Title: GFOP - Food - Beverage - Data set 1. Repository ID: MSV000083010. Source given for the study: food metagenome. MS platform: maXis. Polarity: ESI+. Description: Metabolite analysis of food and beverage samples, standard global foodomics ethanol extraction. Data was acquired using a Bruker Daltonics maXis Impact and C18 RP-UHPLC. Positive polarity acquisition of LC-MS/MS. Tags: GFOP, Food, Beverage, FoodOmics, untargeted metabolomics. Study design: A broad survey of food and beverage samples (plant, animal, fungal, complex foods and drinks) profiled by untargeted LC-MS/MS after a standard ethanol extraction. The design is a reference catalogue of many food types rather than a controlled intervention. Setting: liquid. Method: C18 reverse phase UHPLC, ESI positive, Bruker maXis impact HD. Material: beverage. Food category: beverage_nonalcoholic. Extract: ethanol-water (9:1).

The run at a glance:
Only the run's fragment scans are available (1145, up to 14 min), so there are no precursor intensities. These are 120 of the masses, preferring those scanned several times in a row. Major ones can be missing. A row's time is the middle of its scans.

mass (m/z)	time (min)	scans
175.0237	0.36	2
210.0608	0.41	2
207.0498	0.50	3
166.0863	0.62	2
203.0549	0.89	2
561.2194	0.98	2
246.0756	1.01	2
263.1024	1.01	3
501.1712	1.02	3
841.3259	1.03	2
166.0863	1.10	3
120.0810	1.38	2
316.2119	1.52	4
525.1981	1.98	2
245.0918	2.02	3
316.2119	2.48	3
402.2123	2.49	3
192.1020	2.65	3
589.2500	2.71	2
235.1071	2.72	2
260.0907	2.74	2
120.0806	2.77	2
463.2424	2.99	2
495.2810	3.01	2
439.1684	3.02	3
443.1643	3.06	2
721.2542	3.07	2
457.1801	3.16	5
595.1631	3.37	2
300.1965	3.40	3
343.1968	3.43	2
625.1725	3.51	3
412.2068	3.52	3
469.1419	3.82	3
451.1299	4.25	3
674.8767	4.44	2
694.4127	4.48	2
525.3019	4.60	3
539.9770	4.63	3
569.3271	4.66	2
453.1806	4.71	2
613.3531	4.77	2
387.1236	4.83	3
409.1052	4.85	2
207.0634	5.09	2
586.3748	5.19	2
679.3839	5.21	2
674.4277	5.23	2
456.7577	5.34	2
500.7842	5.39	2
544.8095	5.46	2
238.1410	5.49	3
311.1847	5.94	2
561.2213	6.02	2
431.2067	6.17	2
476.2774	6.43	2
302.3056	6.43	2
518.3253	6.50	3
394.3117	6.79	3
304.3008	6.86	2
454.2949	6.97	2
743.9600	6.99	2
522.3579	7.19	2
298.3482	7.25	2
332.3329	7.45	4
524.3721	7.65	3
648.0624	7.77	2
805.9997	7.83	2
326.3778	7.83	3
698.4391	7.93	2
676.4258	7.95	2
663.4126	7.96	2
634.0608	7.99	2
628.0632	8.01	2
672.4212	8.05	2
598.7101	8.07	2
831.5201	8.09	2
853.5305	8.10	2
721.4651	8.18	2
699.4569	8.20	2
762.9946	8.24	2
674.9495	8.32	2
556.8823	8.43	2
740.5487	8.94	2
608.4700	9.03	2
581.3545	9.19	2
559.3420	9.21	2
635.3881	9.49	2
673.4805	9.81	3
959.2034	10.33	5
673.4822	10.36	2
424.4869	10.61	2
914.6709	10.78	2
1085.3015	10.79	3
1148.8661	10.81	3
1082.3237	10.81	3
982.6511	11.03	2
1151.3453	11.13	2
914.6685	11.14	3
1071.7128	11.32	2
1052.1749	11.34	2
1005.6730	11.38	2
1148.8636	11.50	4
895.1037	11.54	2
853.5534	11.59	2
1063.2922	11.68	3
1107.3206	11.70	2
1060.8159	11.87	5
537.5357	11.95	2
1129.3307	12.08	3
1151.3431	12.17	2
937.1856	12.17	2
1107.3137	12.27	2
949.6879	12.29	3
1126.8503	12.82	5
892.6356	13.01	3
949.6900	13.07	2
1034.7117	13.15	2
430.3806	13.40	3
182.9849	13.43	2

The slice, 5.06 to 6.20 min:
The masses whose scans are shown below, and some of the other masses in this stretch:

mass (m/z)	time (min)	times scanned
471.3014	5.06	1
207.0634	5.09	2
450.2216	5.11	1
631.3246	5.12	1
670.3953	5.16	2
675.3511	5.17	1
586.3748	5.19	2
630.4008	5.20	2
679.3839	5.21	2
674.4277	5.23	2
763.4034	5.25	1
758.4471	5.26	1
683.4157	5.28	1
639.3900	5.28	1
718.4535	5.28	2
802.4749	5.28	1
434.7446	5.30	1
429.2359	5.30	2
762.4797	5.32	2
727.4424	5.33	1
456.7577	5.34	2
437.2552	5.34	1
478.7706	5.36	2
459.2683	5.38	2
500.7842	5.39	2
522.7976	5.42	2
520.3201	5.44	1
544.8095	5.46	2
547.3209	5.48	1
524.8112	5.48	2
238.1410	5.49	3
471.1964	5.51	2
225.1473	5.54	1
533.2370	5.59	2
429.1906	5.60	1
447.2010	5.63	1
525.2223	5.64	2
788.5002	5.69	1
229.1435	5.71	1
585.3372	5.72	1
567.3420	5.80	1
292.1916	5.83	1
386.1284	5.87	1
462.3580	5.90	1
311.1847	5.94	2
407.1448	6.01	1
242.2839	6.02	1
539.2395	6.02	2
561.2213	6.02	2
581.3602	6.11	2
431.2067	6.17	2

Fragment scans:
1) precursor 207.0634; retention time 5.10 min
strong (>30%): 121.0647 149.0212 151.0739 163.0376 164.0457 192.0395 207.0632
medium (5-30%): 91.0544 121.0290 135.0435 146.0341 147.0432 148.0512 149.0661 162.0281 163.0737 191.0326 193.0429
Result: Likely Citropten, COc1cc(OC)c2ccc(=O)oc2c1 (C11H10O4, [M+H]+).
Structure candidates for C11H10O4 [M+H]+, most likely first:
Citropten, COc1cc(OC)c2ccc(=O)oc2c1, p=82%
not listed, p=18%
Assigned peaks:
207.0632 precursor
191.0326 C10H7O4+ (loss of CH4)
163.0737 C10H11O2+ (loss of CO2)
163.0376 C9H7O3+ (loss of C2H4O)
151.0739 C9H11O2+ (loss of C2O2)
147.0432 C9H7O2+ (loss of C2H4O2)
135.0435 C8H7O2+ (loss of C3H4O2)
121.0647 C8H9O+ (loss of C3H2O3)
121.0290 C7H5O2+ (loss of C4H6O2)
91.0544 C7H7+

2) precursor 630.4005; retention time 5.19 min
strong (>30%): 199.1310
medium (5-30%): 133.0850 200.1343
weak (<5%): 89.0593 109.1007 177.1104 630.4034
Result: Best ion formula, uncertain: C29H60NO13+.
Assigned peaks:
630.4034 precursor
199.1310 C11H19O3+

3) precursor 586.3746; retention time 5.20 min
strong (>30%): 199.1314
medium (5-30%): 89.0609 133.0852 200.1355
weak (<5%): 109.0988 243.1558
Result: C27H56NO12+; most likely C27H52O12 as [M+NH4]+. No structure assigned.
Assigned peaks:
199.1314 C11H19O3+
89.0609 C4H9O2+

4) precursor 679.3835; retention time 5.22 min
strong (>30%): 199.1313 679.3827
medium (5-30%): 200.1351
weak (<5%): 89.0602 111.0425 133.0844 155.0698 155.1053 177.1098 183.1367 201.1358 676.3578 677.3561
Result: C31H60NaO14+; most likely C31H60O14 as [M+Na]+. No structure assigned. Another ion of the same compound would help confirm this.

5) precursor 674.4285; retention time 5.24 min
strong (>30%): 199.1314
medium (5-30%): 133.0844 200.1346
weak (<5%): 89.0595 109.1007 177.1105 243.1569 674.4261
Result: Elutes with scan 4, and together they fit one molecule, C31H60O14, as [M+Na]+ there and [M+NH4]+ here. That would make the ion C31H64NO14+.
Assigned peaks:
674.4261 precursor
199.1314 C11H19O3+

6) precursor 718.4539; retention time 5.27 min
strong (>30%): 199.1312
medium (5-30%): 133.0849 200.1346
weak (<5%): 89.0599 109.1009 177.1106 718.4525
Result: C33H68NO15+; most likely C33H64O15 as [M+NH4]+. No structure assigned.
Assigned peaks:
718.4525 precursor
199.1312 C11H19O3+

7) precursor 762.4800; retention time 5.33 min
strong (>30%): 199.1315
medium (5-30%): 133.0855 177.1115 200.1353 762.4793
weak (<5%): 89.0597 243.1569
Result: Best ion formula, uncertain: C35H72NO16+.
Assigned peaks:
762.4793 precursor
199.1315 C11H19O3+
89.0597 C4H9O2+

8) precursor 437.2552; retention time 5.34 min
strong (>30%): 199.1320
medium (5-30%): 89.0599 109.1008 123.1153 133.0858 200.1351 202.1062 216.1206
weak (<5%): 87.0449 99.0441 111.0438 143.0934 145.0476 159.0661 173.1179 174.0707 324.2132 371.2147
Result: Best ion formula, uncertain: C22H38NaO7+. This scan alone may not settle the call.
Assigned peaks:
89.0599 C4H9O2+

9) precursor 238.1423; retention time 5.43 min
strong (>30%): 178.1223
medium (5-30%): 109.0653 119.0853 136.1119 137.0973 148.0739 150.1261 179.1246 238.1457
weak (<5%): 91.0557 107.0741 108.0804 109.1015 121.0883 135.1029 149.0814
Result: Best ion formula, uncertain: C13H20NO3+. This scan alone may not settle the call.
Assigned peaks:
238.1457 precursor
178.1223 C11H16NO+ (loss of C2H4O2)
150.1261 C10H16N+ (loss of C3H4O3)
148.0739 C9H10NO+ (loss of C4H10O2)
137.0973 C9H13O+
136.1119 C9H14N+
119.0853 C9H11+
109.0653 C7H9O+

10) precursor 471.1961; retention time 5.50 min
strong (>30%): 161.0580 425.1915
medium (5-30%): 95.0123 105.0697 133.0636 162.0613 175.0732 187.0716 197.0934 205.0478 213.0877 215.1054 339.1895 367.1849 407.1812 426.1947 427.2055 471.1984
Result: [M+H]+ of C26H30O8; probably Limonin, CC1(C)OC2CC(=O)OCC23C1CC(=O)C1(C)C3CCC2(C)C(c3ccoc3)OC(=O)C3OC321 or a near isomer.
Structure candidates for C26H30O8 [M+H]+, most likely first:
Limonin, CC1(C)OC2CC(=O)OCC23C1CC(=O)C1(C)C3CCC2(C)C(c3ccoc3)OC(=O)C3OC321, p=43%
CC1(C)OC2CCC(=O)OC23C1CC(=O)C1(C)C3CCC2(C)C(c3ccoc3)OC(=O)C3OC321, p=5%
CC1(O)CC2CC(=O)OCC23C1CC(=O)C1(C)C3CCC2(C)C(c3ccoc3)OC(=O)C3OC321, p=4%
not listed, p=48%
Assigned peaks:
471.1984 precursor
425.1915 C25H29O6+ (loss of CH2O2)
407.1812 C25H27O5+ (loss of CH2O2 + H2O)
215.1054 C14H15O2+
205.0478 C11H9O4+
161.0580 C10H9O2+
133.0636 C9H9O+
105.0697 C8H9+
95.0123 C5H3O2+

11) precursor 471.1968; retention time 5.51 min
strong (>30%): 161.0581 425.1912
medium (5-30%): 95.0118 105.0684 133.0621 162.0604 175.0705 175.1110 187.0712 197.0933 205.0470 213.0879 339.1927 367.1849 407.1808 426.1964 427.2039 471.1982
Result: [M+H]+ of C26H30O8; probably Limonin, CC1(C)OC2CC(=O)OCC23C1CC(=O)C1(C)C3CCC2(C)C(c3ccoc3)OC(=O)C3OC321 or a near isomer.

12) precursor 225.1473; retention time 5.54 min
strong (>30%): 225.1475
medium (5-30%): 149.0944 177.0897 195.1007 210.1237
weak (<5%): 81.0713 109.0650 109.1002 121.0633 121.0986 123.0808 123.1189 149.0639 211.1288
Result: C13H21O3+; most likely C13H20O3 as [M+H]+. No structure assigned.
Assigned peaks:
225.1475 precursor
195.1007 C11H15O3+ (loss of C2H6)
177.0897 C11H13O2+
149.0944 C10H13O+ (loss of C3H8O2)
123.0808 C8H11O+
121.0633 C8H9O+
109.1002 C8H13+
109.0650 C7H9O+
81.0713 C6H9+

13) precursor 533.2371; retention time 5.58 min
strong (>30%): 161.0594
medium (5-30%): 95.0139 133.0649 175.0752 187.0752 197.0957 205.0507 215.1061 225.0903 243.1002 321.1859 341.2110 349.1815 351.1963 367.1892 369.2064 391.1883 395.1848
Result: Tentatively Nomilinic acid, CC(=O)OC(CC(=O)O)C1(C)C(C(C)(C)O)CC(=O)C2(C)C1CCC1(C)C(c3ccoc3)OC(=O)C3OC312 or a related isomer (C28H36O10, [M+H]+).
Structure candidates for C28H36O10 [M+H]+, most likely first:
Nomilinic acid, CC(=O)OC(CC(=O)O)C1(C)C(C(C)(C)O)CC(=O)C2(C)C1CCC1(C)C(c3ccoc3)OC(=O)C3OC312, p=29%
CC(=O)OC(C)(C)C1C(=O)CC2(C)C(CCC3(C)C(c4ccoc4)OC(=O)C4OC432)C1(C)C(O)CC(=O)O, p=6%
CC(=O)OC1CC2C(C)(C)OC(=O)CC(O)C2(C)C2C(O)CC3(C)C(c4ccoc4)OC(=O)C4OC43C12C, p=5%
not listed, p=60%
Assigned peaks:
395.1848 C24H27O5+
391.1883 C25H27O4+
369.2064 C23H29O4+
367.1892 C23H27O4+
351.1963 C23H27O3+
349.1815 C23H25O3+
341.2110 C22H29O3+
321.1859 C22H25O2+
243.1002 C15H15O3+
225.0903 C15H13O2+
215.1061 C14H15O2+
205.0507 C11H9O4+
197.0957 C14H13O+
187.0752 C12H11O2+
175.0752 C11H11O2+
161.0594 C10H9O2+
133.0649 C9H9O+
95.0139 C5H3O2+

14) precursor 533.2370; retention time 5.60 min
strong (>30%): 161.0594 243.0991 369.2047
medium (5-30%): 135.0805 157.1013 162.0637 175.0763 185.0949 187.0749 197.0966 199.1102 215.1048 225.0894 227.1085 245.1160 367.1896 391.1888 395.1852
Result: Tentatively Nomilinic acid, CC(=O)OC(CC(=O)O)C1(C)C(C(C)(C)O)CC(=O)C2(C)C1CCC1(C)C(c3ccoc3)OC(=O)C3OC312 or a related isomer (C28H36O10, [M+H]+).
Structure candidates for C28H36O10 [M+H]+, most likely first:
Nomilinic acid, CC(=O)OC(CC(=O)O)C1(C)C(C(C)(C)O)CC(=O)C2(C)C1CCC1(C)C(c3ccoc3)OC(=O)C3OC312, p=29%
CC(=O)OC(C)(C)C1C(=O)CC2(C)C(CCC3(C)C(c4ccoc4)OC(=O)C4OC432)C1(C)C(O)CC(=O)O, p=6%
CC(=O)OC1CC2C(C)(C)OC(=O)CC(O)C2(C)C2C(O)CC3(C)C(c4ccoc4)OC(=O)C4OC43C12C, p=5%
not listed, p=60%
Assigned peaks:
395.1852 C24H27O5+
391.1888 C25H27O4+
369.2047 C23H29O4+
367.1896 C23H27O4+
245.1160 C15H17O3+
243.0991 C15H15O3+
227.1085 C15H15O2+
225.0894 C15H13O2+
215.1048 C14H15O2+
199.1102 C14H15O+
197.0966 C14H13O+
187.0749 C12H11O2+
185.0949 C13H13O+
175.0763 C11H11O2+
161.0594 C10H9O2+
157.1013 C12H13+
135.0805 C9H11O+

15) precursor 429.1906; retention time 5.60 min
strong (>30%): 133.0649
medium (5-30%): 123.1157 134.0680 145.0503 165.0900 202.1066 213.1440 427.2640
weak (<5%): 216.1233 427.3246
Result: Ion formula C24H29O7+; adduct and structure open. Another ion of the same compound would help confirm this.
Assigned peaks:
165.0900 C10H13O2+
145.0503 C6H9O4+
133.0649 C9H9O+
123.1157 C9H15+

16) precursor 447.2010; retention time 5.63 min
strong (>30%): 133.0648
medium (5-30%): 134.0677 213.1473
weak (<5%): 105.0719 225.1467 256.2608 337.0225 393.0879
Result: C24H31O8+; most likely C24H30O8 as [M+H]+. No structure assigned. Likely class: Benzene and substituted derivatives.
Assigned peaks:
213.1473 C12H21O3+
133.0648 C9H9O+

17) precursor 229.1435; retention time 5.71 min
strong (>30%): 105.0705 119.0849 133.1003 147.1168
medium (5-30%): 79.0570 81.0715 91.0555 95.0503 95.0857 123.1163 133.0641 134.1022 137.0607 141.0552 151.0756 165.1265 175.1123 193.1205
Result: C12H21O4+; most likely C12H20O4 as [M+H]+. No structure assigned.
Assigned peaks:
193.1205 C12H17O2+ (loss of 2 H2O)
175.1123 C12H15O+ (loss of 3 H2O)
165.1265 C11H17O+ (loss of CH2O2 + H2O)
151.0756 C9H11O2+
147.1168 C11H15+
141.0552 C7H9O3+ (loss of C5H12O)
133.0641 C9H9O+
123.1163 C9H15+
119.0849 C9H11+
105.0705 C8H9+
95.0857 C7H11+
95.0503 C6H7O+
91.0555 C7H7+
81.0715 C6H9+

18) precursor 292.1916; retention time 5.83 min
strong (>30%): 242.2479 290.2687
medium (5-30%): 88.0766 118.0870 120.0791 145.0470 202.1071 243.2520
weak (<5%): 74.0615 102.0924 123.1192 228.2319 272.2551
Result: Best ion formula, uncertain: C17H26NO3+. This scan alone may not settle the call. Some main peaks are unassigned, so the spectrum may be mixed.

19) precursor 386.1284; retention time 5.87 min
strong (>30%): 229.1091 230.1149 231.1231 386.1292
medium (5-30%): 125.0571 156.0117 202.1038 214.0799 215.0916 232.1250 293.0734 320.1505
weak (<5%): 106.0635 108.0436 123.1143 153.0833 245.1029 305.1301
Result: C18H20N5O3S+; most likely C18H19N5O3S as [M+H]+. No structure assigned. Likely class: Benzene and substituted derivatives.
Structure candidates for C18H19N5O3S [M+H]+, most likely first:
Nc1ccc(S(=O)(=O)Nc2nc3ccccc3nc2N2CCOCC2)cc1, p=11%
not listed, p=89%
Assigned peaks:
386.1292 precursor
320.1505 C18H18N5O+ (loss of H2O2S)
229.1091 C12H13N4O+
156.0117 C6H6NO2S+
108.0436 C6H6NO+

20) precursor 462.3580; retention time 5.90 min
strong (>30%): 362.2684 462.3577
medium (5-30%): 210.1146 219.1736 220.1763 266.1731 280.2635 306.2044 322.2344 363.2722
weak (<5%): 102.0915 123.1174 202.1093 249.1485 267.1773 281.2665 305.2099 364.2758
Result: C28H48NO4+; most likely C28H47NO4 as [M+H]+. No structure assigned.
Structure candidates for C28H47NO4 [M+H]+, most likely first:
CC(C)(C)c1cc(CCC(=O)OCCN2C(C)(C)CC(O)CC2(C)C)cc(C(C)(C)C)c1O (in silico), p=18%
CC(C)(C)c1cc(CCC(=O)OC2CC(C)(C)N(CCO)C(C)(C)C2)cc(C(C)(C)C)c1O, p=6%
CCCCc1cc(CCC(=O)OCCN2C(C)(C)CC(O)CC2(C)C)cc(CCCC)c1O, p=5%
not listed, p=71%
Assigned peaks:
462.3577 precursor
362.2684 C22H36NO3+
322.2344 C19H32NO3+
306.2044 C18H28NO3+
305.2099 C19H29O3+
280.2635 C18H34NO+
266.1731 C15H24NO3+
219.1736 C15H23O+
210.1146 C11H16NO3+
202.1093 C9H16NO4+
123.1174 C9H15+
102.0915 C5H12NO+

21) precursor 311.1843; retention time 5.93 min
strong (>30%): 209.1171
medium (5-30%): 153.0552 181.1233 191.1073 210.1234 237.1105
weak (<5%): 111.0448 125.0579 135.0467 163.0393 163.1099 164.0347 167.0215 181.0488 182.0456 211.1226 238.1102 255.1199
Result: C17H27O5+; most likely C17H26O5 as [M+H]+. No structure assigned.
Assigned peaks:
237.1105 C13H17O4+ (loss of C4H10O)
209.1171 C12H17O3+
191.1073 C12H15O2+
181.1233 C11H17O2+
153.0552 C8H9O3+
125.0579 C7H9O2+
111.0448 C6H7O2+

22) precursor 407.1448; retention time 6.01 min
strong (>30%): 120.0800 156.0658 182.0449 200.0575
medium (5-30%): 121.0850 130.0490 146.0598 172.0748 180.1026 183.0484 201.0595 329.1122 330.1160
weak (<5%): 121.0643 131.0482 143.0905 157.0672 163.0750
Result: Best ion formula, uncertain: C19H23N2O8+.
Assigned peaks:
329.1122 C17H17N2O5+ (loss of C2H6O3)
182.0449 C8H8NO4+
180.1026 C10H14NO2+
172.0748 C11H10NO+
163.0750 C10H11O2+
156.0658 C7H10NO3+
146.0598 C9H8NO+
130.0490 C5H8NO3+
120.0800 C8H10N+

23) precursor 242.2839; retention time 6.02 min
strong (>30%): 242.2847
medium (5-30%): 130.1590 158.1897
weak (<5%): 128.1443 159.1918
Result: Ion formula C16H36N+; adduct and structure open.
Assigned peaks:
242.2847 precursor
158.1897 C10H24N+ (loss of C6H12)
130.1590 C8H20N+
128.1443 C8H18N+

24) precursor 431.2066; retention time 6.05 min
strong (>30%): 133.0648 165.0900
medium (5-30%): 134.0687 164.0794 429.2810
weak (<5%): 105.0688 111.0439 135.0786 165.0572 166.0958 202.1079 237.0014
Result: C24H31O7+; most likely C24H30O7 as [M+H]+. No structure assigned. Likely class: Benzene and substituted derivatives. This scan alone may not settle the call.
Assigned peaks:
165.0900 C10H13O2+
133.0648 C9H9O+
111.0439 C6H7O2+
105.0688 C8H9+

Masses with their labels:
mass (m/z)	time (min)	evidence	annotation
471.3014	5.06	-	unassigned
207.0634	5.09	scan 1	likely Citropten, C11H10O4 [M+H]+
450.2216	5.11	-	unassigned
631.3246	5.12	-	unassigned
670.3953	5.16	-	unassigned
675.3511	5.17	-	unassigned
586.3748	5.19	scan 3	probably C27H52O12 [M+NH4]+, in a PEG-type series, so probably a contaminant
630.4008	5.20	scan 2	tentatively C29H60NO13+, in a PEG-type series, so probably a contaminant
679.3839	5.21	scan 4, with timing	probably [M+Na]+ of the molecule that gives 674.4277 (C31H60O14), in a PEG-type series, so probably a contaminant
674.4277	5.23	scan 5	probably C31H60O14 [M+NH4]+, in a PEG-type series, so probably a contaminant
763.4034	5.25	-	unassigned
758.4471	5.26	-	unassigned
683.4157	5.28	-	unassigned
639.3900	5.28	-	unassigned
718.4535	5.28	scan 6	probably C33H64O15 [M+NH4]+, in a PEG-type series, so probably a contaminant
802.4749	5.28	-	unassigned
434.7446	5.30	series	likely a PEG-type polymer or detergent, in a series with steps of C2H4O
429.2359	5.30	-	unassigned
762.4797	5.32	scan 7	tentatively C35H72NO16+, in a PEG-type series, so probably a contaminant
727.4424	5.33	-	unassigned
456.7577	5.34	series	likely a PEG-type polymer or detergent, in a series with steps of C2H4O
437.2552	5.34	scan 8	tentatively C22H38NaO7+
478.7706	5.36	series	likely a PEG-type polymer or detergent, in a series with steps of C2H4O
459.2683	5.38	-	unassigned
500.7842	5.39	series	likely a PEG-type polymer or detergent, in a series with steps of C2H4O
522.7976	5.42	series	likely a PEG-type polymer or detergent, in a series with steps of C2H4O
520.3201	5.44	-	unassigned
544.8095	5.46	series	likely a PEG-type polymer or detergent, in a series with steps of C2H4O
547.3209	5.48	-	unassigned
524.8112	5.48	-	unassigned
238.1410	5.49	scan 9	tentatively C13H20NO3+
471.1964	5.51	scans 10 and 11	likely Limonin or an isomer, C26H30O8 [M+H]+
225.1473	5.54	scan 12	probably C13H20O3 [M+H]+
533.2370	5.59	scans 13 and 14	tentatively Nomilinic acid or an isomer, C28H36O10 [M+H]+
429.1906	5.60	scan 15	probably C24H29O7+
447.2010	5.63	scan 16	probably C24H30O8 [M+H]+
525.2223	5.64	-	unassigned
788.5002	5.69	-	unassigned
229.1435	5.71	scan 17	probably C12H20O4 [M+H]+
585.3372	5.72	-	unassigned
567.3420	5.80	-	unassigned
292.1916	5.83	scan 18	tentatively C17H26NO3+ (the spectrum may be mixed)
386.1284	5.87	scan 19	probably C18H19N5O3S [M+H]+
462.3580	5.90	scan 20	probably C28H47NO4 [M+H]+
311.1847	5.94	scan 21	probably C17H26O5 [M+H]+
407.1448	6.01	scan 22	tentatively C19H23N2O8+
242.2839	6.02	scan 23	C16H36N+
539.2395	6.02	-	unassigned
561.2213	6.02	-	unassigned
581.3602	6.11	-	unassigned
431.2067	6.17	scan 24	probably C24H30O7 [M+H]+

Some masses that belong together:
- At 5.23 min, 2 masses probably come from one molecule, C31H60O14, in a PEG-type series, so probably a contaminant: 674.4277 [M+NH4]+ and 679.3839 [M+Na]+.